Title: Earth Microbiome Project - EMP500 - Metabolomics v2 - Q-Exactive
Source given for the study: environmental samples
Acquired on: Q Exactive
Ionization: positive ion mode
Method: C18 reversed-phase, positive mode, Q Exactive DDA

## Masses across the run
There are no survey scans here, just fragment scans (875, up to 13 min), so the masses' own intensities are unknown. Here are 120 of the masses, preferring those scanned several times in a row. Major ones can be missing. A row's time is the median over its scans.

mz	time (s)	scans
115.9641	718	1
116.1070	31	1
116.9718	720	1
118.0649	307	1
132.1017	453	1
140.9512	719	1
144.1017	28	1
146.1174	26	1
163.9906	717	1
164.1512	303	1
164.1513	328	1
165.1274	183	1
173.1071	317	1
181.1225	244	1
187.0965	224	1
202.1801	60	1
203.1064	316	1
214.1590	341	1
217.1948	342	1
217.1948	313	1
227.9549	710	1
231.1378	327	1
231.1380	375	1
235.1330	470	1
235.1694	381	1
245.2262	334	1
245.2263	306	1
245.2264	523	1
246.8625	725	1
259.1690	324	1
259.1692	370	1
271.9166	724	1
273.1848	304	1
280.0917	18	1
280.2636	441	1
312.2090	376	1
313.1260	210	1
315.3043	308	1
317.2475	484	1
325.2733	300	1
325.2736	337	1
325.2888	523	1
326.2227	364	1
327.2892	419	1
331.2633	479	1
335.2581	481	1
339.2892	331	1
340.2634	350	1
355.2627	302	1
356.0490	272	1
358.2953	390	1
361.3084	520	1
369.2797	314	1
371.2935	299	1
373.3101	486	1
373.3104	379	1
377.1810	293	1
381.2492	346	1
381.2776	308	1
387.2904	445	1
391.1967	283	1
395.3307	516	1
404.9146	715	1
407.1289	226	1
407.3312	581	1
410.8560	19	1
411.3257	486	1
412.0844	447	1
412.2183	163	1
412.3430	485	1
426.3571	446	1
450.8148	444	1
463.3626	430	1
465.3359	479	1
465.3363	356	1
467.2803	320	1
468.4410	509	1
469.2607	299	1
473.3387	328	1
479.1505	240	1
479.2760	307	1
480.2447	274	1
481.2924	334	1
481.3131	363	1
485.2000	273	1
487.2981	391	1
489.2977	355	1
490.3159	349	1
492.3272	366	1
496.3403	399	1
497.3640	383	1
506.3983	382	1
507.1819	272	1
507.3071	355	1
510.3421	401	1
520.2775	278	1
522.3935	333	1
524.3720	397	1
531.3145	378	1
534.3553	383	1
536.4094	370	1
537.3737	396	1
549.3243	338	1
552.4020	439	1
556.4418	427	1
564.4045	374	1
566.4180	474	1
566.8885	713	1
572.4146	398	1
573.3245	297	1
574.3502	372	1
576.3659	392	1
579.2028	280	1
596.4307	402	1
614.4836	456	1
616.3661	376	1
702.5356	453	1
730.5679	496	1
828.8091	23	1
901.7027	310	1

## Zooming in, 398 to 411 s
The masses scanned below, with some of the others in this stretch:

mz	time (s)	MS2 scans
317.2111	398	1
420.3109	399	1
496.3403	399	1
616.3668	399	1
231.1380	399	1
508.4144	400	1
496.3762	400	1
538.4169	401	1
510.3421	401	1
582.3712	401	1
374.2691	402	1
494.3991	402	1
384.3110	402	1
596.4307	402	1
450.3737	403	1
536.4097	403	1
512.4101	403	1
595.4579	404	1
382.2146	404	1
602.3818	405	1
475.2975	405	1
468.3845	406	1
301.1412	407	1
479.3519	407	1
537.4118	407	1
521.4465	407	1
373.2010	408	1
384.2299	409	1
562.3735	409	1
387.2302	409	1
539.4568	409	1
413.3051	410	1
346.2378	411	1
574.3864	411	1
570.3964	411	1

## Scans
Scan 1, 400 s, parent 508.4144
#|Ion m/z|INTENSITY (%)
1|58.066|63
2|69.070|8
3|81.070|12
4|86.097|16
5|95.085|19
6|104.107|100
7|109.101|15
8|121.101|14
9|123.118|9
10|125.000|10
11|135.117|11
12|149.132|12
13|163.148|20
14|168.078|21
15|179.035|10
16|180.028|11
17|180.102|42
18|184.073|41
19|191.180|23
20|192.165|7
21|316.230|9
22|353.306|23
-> Low-mass fragments fit 163.148 C12H19+, 149.132 C11H17+, 109.101 C8H13+, 104.107 C5H14NO+, 95.085 C7H11+, 86.097 C5H12N+, 81.070 C6H9+, 69.070 C5H9+, 58.066 C3H8N+.

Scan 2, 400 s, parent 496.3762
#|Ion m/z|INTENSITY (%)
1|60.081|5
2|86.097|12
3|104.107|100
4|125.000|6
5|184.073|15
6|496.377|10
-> Likely the lipid LPC O-17:0 (C25H54NO6P, [M+H]+). Confidence 0.80.
Annotated peaks:
m/z 496.377 C25H55NO6P+ precursor
m/z 184.073 C5H15NO4P+
m/z 125.000 C2H6O4P+
m/z 104.107 C5H14NO+
m/z 86.097 C5H12N+
m/z 60.081 C3H10N+

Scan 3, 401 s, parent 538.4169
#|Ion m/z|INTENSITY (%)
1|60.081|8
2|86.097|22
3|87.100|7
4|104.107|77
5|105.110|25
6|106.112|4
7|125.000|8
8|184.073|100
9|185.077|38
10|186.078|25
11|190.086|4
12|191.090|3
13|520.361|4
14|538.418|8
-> Low-mass fragments fit 104.107 C5H14NO+, 86.097 C5H12N+, 60.081 C3H10N+.

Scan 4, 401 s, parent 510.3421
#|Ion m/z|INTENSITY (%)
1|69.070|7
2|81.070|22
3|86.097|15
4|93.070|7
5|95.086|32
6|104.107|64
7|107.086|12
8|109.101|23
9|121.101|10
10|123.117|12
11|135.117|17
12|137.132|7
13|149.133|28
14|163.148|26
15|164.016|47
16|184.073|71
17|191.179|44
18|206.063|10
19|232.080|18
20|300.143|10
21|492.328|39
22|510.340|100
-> Low-mass fragments fit 163.148 C12H19+, 149.133 C11H17+, 137.132 C10H17+, 123.117 C9H15+, 109.101 C8H13+, 107.086 C8H11+, 104.107 C5H14NO+, 95.086 C7H11+, 93.070 C7H9+, 86.097 C5H12N+, 81.070 C6H9+, 69.070 C5H9+.

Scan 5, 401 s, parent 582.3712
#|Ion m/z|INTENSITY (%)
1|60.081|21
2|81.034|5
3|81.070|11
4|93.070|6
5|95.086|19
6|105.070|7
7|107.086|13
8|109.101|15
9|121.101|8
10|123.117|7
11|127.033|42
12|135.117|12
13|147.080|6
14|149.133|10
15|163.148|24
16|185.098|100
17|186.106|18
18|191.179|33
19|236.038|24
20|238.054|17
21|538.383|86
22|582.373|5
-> Losses from the precursor: CO2 to 538.383. Low-mass fragments fit 163.148 C12H19+, 149.133 C11H17+, 123.117 C9H15+, 109.101 C8H13+, 107.086 C8H11+, 105.070 C8H9+, 95.086 C7H11+, 93.070 C7H9+, 81.070 C6H9+, 81.034 C5H5O+, 60.081 C3H10N+.

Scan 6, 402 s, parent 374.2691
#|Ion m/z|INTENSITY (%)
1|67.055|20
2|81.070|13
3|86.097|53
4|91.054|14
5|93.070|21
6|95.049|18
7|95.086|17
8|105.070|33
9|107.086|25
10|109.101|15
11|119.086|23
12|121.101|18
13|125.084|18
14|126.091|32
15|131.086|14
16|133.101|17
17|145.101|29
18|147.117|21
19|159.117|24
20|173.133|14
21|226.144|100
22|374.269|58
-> Likely formula C23H35NO3 ([M+H]+, ion C23H36NO3+). Confidence 0.86.
Annotated peaks:
m/z 374.269 C23H36NO3+ precursor
m/z 226.144 C12H20NO3+
m/z 173.133 C13H17+
m/z 159.117 C12H15+
m/z 147.117 C11H15+
m/z 145.101 C11H13+
m/z 133.101 C10H13+
m/z 131.086 C10H11+
m/z 126.091 C7H12NO+
m/z 119.086 C9H11+
m/z 109.101 C8H13+
m/z 107.086 C8H11+
m/z 105.070 C8H9+
m/z 95.086 C7H11+
m/z 95.049 C6H7O+
m/z 93.070 C7H9+
m/z 91.054 C7H7+
m/z 86.097 C5H12N+
m/z 81.070 C6H9+
m/z 67.055 C5H7+

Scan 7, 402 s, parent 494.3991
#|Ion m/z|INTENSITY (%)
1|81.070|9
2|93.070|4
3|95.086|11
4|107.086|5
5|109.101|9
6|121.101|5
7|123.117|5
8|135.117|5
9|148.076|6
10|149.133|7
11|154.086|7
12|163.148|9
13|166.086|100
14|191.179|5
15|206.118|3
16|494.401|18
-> The ion is C33H52NO2+. Confidence 0.98.
Annotated peaks:
m/z 494.401 C33H52NO2+ precursor
m/z 191.179 C14H23+
m/z 166.086 C9H12NO2+
m/z 163.148 C12H19+
m/z 154.086 C8H12NO2+
m/z 149.133 C11H17+
m/z 148.076 C9H10NO+
m/z 123.117 C9H15+
m/z 109.101 C8H13+
m/z 107.086 C8H11+
m/z 95.086 C7H11+
m/z 81.070 C6H9+

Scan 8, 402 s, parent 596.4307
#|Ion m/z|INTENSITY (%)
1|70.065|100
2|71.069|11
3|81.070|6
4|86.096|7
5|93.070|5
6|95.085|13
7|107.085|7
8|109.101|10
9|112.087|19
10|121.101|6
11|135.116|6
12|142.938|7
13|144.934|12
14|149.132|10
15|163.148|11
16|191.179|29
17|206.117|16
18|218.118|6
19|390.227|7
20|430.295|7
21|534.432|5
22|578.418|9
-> Tentative composition C37H58NO5+. Confidence 0.57.
Annotated peaks:
m/z 534.432 C36H56NO2+
m/z 430.295 C26H40NO4+
m/z 390.227 C22H32NO5+
m/z 218.118 C13H16NO2+
m/z 206.117 C12H16NO2+
m/z 191.179 C14H23+
m/z 163.148 C12H19+
m/z 149.132 C11H17+
m/z 109.101 C8H13+
m/z 107.085 C8H11+
m/z 95.085 C7H11+
m/z 93.070 C7H9+
m/z 86.096 C5H12N+
m/z 81.070 C6H9+
m/z 70.065 C4H8N+

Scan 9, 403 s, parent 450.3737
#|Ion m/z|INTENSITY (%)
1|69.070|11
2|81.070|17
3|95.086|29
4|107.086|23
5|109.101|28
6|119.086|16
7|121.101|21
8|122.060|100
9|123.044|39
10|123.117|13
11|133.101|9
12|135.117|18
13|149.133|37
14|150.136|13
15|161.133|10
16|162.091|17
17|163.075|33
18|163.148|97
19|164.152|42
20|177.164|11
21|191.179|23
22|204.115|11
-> Low-mass fragments fit 163.148 C12H19+, 161.133 C12H17+, 149.133 C11H17+, 133.101 C10H13+, 123.117 C9H15+, 123.044 C7H7O2+, 122.060 C7H8NO+, 119.086 C9H11+, 109.101 C8H13+, 107.086 C8H11+, 95.086 C7H11+, 81.070 C6H9+, 69.070 C5H9+.

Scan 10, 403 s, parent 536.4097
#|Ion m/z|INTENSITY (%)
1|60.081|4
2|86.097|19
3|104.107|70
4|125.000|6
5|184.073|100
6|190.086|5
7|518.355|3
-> A weak lead: LPC O-20:1, C28H58NO6P, [M+H]+. Confidence 0.55.
Annotated peaks:
m/z 190.086 C11H12NO2+
m/z 184.073 C5H15NO4P+
m/z 125.000 C2H6O4P+
m/z 104.107 C5H14NO+
m/z 86.097 C5H12N+
m/z 60.081 C3H10N+

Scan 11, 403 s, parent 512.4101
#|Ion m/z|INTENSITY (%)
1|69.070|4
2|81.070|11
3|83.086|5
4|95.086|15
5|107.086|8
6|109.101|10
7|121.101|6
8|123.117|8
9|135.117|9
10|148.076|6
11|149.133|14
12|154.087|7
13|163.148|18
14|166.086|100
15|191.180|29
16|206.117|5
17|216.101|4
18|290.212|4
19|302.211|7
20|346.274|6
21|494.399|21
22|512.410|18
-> The ion is C33H54NO3+. Confidence 0.99.
Annotated peaks:
m/z 512.410 C33H54NO3+ precursor
m/z 494.399 C33H52NO2+
m/z 346.274 C22H36NO2+
m/z 302.211 C19H28NO2+
m/z 290.212 C18H28NO2+
m/z 216.101 C13H14NO2+
m/z 206.117 C12H16NO2+
m/z 191.180 C14H23+
m/z 166.086 C9H12NO2+
m/z 163.148 C12H19+
m/z 154.087 C8H12NO2+
m/z 149.133 C11H17+
m/z 148.076 C9H10NO+
m/z 123.117 C9H15+
m/z 109.101 C8H13+
m/z 107.086 C8H11+
m/z 95.086 C7H11+
m/z 83.086 C6H11+
m/z 81.070 C6H9+
m/z 69.070 C5H9+

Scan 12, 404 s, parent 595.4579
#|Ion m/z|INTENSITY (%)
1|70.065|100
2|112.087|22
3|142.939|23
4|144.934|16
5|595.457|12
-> Low-mass fragments fit 112.087 C5H10N3+, 70.065 C4H8N+.

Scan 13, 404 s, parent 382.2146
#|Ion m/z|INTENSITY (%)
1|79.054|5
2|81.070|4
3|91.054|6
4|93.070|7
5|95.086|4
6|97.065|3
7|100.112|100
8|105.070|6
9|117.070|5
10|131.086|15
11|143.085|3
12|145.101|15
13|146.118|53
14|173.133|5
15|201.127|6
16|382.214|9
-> Formula candidates: C20H33NO4P+ 0.63; C21H33ClNO3+ 0.08. Assuming C20H33NO4P+: assigned product ions: 201.127 C14H17O+, 173.133 C13H17+, 145.101 C11H13+, 131.086 C10H11+, 117.070 C9H9+, 105.070 C8H9+, 100.112 C6H14N+, 93.070 C7H9+, 91.054 C7H7+, 81.070 C6H9+, 79.054 C6H7+.

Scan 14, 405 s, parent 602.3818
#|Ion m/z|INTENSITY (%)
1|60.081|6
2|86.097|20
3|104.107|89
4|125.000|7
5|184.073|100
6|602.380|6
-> Likely formula C31H56NO8P ([M+H]+, ion C31H57NO8P+). Confidence 0.96. Likely class: Glycerophospholipids.
Annotated peaks:
m/z 602.380 C31H57NO8P+ precursor
m/z 184.073 C5H15NO4P+
m/z 125.000 C2H6O4P+
m/z 104.107 C5H14NO+
m/z 86.097 C5H12N+
m/z 60.081 C3H10N+

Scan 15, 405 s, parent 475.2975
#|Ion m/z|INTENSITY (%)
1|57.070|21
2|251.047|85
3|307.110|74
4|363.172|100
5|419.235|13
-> [M+H]+ of C28H43O4P; best candidate, uncertain: bis(2,4-ditert-butylphenyl) hydrogen phosphate, CC(C)(C)c1ccc(OP(=O)(O)Oc2ccc(C(C)(C)C)cc2C(C)(C)C)c(C(C)(C)C)c1. Confidence 0.59. Likely class: Organic phosphoric acids and derivatives.
Structure candidates for C28H43O4P [M+H]+, most likely first:
bis(2,4-ditert-butylphenyl) hydrogen phosphate, CC(C)(C)c1ccc(OP(=O)(O)Oc2ccc(C(C)(C)C)cc2C(C)(C)C)c(C(C)(C)C)c1, p=0.59
none of these, p=0.41
Annotated peaks:
m/z 419.235 C24H36O4P+
m/z 363.172 C20H28O4P+
m/z 307.110 C16H20O4P+
m/z 251.047 C12H12O4P+
m/z 57.070 C4H9+

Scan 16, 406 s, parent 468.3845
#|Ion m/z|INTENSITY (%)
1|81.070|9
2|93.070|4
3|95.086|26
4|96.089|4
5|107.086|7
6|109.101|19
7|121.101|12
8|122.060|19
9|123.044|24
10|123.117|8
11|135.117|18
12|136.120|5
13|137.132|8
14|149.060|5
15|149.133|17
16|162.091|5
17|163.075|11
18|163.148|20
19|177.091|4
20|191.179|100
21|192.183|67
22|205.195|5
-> Low-mass fragments fit 163.148 C12H19+, 149.133 C11H17+, 137.132 C10H17+, 123.117 C9H15+, 123.044 C7H7O2+, 122.060 C7H8NO+, 109.101 C8H13+, 107.086 C8H11+, 95.086 C7H11+, 81.070 C6H9+.

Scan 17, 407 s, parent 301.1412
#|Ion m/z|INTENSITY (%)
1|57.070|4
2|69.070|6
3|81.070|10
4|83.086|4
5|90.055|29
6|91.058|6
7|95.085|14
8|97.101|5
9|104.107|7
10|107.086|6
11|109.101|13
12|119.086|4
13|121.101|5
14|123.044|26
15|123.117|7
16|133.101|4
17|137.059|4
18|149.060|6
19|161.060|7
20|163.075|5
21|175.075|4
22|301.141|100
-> Tentative composition C16H22NaO4+. A better scan would help confirm this. Confidence 0.80.
Annotated peaks:
m/z 301.141 C16H22NaO4+ precursor
m/z 175.075 C11H11O2+
m/z 163.075 C10H11O2+
m/z 161.060 C10H9O2+
m/z 149.060 C9H9O2+
m/z 137.059 C8H9O2+
m/z 133.101 C10H13+
m/z 123.117 C9H15+
m/z 123.044 C7H7O2+
m/z 119.086 C9H11+
m/z 109.101 C8H13+
m/z 107.086 C8H11+
m/z 97.101 C7H13+
m/z 95.085 C7H11+
m/z 83.086 C6H11+
m/z 81.070 C6H9+
m/z 69.070 C5H9+
m/z 57.070 C4H9+

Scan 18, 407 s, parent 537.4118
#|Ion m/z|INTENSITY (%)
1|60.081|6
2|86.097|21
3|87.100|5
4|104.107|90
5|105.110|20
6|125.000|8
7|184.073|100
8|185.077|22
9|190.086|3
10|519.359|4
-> A weak lead: LPC O-20:1, C28H58NO6P, [M+H]+. What was isolated is the M+1 isotope of that ion. Confidence 0.75.

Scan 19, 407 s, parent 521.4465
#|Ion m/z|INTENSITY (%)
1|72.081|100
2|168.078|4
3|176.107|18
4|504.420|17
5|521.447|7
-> The ion is C35H57N2O+. Confidence 1.00.
Annotated peaks:
m/z 521.447 C35H57N2O+ precursor
m/z 504.420 C35H54NO+
m/z 176.107 C11H14NO+
m/z 72.081 C4H10N+

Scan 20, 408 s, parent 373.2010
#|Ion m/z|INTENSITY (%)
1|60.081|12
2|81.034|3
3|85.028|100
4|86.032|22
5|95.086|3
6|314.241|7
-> Low-mass fragments fit 85.028 C4H5O2+, 60.081 C3H10N+.

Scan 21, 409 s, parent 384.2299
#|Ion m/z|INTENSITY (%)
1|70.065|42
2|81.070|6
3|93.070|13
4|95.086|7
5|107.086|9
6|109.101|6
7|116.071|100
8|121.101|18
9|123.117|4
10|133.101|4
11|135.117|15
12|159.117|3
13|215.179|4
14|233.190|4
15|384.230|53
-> Low-mass fragments fit 116.071 C5H10NO2+, 109.101 C8H13+, 107.086 C8H11+, 95.086 C7H11+, 93.070 C7H9+, 81.070 C6H9+, 70.065 C4H8N+. Formula candidates: C20H35NO4P+ 0.29.

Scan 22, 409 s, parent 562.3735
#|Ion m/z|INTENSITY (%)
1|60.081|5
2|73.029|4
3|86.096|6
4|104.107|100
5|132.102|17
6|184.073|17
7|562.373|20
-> [M+H]+ of C32H51NO7; a weak lead is LDGCC 22:6, CCC=CCC=CCC=CCC=CCC=CCC=CCCC(=O)OCC(O)COC(OCC[N+](C)(C)C)C(=O)[O-] or something close to it. Confidence 0.65.
Annotated peaks:
m/z 562.373 C32H52NO7+ precursor
m/z 132.102 C6H14NO2+
m/z 104.107 C5H14NO+
m/z 86.096 C5H12N+
m/z 60.081 C3H10N+

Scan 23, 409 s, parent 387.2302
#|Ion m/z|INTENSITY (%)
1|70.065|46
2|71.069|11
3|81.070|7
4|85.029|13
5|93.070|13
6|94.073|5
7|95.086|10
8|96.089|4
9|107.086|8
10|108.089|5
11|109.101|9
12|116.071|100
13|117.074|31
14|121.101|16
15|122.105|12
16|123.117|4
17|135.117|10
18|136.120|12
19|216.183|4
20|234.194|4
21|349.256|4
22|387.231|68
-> Low-mass fragments fit 116.071 C5H10NO2+, 109.101 C8H13+, 107.086 C8H11+, 95.086 C7H11+, 93.070 C7H9+, 85.029 C4H5O2+, 81.070 C6H9+, 70.065 C4H8N+.

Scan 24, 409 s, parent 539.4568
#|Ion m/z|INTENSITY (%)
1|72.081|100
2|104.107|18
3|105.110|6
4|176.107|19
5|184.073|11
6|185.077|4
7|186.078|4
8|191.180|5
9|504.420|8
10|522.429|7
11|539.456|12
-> The ion is C35H59N2O2+. This ion alone may not settle the call. Confidence 0.91.
Annotated peaks:
m/z 539.456 C35H59N2O2+ precursor
m/z 522.429 C35H56NO2+
m/z 504.420 C35H54NO+
m/z 191.180 C14H23+
m/z 176.107 C11H14NO+
m/z 104.107 C5H14NO+
m/z 72.081 C4H10N+

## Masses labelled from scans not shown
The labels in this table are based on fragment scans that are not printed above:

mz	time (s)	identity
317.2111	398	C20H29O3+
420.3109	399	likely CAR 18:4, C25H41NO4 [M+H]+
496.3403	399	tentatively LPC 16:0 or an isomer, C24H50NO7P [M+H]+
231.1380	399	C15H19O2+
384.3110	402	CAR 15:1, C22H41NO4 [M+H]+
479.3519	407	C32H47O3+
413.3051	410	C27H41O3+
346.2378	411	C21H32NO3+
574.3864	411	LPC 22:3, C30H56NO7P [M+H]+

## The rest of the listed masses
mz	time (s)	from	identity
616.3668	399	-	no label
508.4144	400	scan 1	no label
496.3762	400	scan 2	likely LPC O-17:0, C25H54NO6P [M+H]+
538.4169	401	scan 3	no label
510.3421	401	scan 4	no label
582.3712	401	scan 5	no label
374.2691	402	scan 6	probably C23H35NO3 [M+H]+
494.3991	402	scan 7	C33H52NO2+
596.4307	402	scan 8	tentatively C37H58NO5+
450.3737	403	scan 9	no label
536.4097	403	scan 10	tentatively LPC O-20:1, C28H58NO6P [M+H]+
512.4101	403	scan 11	C33H54NO3+
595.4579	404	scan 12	no label
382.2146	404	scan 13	no label
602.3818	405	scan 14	probably C31H56NO8P [M+H]+
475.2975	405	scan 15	tentatively bis(2,4-ditert-butylphenyl) hydrogen phosphate, C28H43O4P [M+H]+, usually a lab contaminant
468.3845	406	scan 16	no label
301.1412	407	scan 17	tentatively C16H22NaO4+
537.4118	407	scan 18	perhaps an isotope peak of C28H59NO6P+
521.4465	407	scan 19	C35H57N2O+
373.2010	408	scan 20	no label
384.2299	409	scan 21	no label
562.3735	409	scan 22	tentatively LDGCC 22:6 or an isomer, C32H51NO7 [M+H]+
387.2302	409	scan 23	no label
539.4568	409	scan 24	probably C35H59N2O2+
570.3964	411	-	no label